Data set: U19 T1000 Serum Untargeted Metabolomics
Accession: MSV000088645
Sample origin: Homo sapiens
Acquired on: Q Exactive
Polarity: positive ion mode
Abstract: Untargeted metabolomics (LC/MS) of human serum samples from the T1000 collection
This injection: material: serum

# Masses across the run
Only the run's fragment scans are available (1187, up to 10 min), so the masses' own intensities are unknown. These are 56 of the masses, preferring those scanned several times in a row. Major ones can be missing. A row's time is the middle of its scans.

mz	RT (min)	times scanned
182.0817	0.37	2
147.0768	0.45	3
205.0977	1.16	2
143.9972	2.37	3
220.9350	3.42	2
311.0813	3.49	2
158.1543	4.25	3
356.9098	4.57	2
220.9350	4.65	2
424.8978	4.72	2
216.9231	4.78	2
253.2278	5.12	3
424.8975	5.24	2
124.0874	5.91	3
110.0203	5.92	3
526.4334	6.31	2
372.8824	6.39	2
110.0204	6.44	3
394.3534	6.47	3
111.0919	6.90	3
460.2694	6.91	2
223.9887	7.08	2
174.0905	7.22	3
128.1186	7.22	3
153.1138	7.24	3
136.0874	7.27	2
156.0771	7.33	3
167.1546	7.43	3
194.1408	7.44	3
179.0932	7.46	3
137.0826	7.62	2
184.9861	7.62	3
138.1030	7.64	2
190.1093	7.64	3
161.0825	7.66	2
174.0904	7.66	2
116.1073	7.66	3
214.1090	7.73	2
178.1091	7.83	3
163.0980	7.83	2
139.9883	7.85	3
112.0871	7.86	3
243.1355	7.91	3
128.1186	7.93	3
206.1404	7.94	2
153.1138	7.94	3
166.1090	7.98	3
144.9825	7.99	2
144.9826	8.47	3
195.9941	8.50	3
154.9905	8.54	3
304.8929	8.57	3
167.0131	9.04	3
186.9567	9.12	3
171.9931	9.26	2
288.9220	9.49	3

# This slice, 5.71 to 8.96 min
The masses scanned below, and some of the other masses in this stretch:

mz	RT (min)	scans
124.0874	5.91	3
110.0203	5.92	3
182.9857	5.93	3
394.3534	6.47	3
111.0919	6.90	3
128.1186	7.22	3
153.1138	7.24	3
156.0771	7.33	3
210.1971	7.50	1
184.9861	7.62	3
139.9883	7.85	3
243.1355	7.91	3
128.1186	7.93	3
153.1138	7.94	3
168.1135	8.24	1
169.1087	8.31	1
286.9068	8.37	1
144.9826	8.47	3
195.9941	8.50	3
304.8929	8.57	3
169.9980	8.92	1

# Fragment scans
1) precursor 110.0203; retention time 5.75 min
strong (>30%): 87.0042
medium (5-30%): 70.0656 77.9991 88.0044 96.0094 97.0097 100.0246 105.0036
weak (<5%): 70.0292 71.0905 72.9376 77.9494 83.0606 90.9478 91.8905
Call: Reads as inorganic or metal-containing ion. Estimated probability 0.91.

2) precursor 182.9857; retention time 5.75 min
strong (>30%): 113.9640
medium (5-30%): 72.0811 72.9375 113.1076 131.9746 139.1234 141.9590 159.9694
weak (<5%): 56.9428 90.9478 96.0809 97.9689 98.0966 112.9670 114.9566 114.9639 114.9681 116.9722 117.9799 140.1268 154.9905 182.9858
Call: Reads as inorganic or metal-containing ion. Estimated probability 0.80.

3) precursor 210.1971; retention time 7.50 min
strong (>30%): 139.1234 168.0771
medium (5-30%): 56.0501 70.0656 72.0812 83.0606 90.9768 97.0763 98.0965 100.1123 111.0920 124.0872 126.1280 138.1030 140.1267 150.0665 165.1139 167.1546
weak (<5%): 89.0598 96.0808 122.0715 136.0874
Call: Tentative composition C12H24N3+. Estimated probability 0.58.
Peak formulas, by exact mass:
56.0501 C3H6N+
70.0656 C4H8N+
72.0812 C4H10N+
83.0606 C4H7N2+
96.0808 C6H10N+
97.0763 C5H9N2+
98.0965 C6H12N+
100.1123 C6H14N+
111.0920 C6H11N2+ loss of C6H13N
124.0872 C6H10N3+ loss of C6H14
126.1280 C8H16N+ loss of C4H8N2
138.1030 C7H12N3+ loss of C5H12
139.1234 C8H15N2+ loss of C4H9N
167.1546 C10H19N2+ loss of C2H5N

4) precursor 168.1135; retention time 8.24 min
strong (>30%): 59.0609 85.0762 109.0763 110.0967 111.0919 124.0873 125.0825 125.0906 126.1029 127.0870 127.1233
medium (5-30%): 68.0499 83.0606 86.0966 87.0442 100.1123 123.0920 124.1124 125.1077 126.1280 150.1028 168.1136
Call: Tentative composition C8H14N3O+. Estimated probability 0.78.
Peak formulas, by exact mass:
59.0609 C2H7N2+
68.0499 C4H6N+
83.0606 C4H7N2+ loss of C4H7NO
85.0762 C4H9N2+ loss of C4H5NO
86.0966 C5H12N+ loss of C3H2N2O
100.1123 C6H14N+ loss of C2N2O
109.0763 C6H9N2+ loss of C2H5NO
110.0967 C7H12N+ loss of CH2N2O
111.0919 C6H11N2+ loss of C2H3NO
123.0920 C7H11N2+ loss of CH3NO
124.0873 C6H10N3+ loss of C2H4O
125.1077 C7H13N2+ loss of HNCO
126.1029 C6H12N3+ loss of C2H2O
127.0870 C6H11N2O+ loss of C2H3N
150.1028 C8H12N3+ loss of H2O
168.1136 precursor

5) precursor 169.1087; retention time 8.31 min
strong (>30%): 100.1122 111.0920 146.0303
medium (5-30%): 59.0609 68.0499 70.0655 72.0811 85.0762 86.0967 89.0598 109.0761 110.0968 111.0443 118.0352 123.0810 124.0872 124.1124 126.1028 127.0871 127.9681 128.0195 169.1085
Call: Tentative composition C7H13N4O+. This ion alone may not settle the call.

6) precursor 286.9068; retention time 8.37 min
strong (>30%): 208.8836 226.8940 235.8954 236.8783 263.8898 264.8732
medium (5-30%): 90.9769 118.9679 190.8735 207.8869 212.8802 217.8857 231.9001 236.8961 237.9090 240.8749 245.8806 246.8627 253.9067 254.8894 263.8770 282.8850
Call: Reads as inorganic or metal-containing ion. Estimated probability 0.80.

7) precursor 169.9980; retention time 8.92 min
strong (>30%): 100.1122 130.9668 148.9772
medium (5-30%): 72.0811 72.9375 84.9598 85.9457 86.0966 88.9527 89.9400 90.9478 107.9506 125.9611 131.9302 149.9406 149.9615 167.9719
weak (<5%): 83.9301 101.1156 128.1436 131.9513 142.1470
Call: Formula: undetermined. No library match.

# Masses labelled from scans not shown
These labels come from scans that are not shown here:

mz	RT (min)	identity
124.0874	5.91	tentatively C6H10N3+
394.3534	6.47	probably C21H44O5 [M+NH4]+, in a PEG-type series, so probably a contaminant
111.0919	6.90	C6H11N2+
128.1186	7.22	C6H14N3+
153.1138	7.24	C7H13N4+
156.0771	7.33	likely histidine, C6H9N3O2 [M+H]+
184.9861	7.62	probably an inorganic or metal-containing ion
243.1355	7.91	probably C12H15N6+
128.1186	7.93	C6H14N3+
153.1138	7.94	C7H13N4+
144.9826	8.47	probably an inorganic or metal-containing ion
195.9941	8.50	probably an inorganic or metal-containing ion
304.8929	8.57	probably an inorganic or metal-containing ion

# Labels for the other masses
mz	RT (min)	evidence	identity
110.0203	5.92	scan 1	probably an inorganic or metal-containing ion
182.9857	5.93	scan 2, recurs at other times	probably an inorganic or metal-containing ion (perhaps background, or a peak's tail)
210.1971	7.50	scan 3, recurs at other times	tentatively C12H24N3+ (perhaps background, or a peak's tail)
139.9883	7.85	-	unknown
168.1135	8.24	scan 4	tentatively C8H14N3O+
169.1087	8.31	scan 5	tentatively C7H13N4O+
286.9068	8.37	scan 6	probably an inorganic or metal-containing ion
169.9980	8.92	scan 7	unknown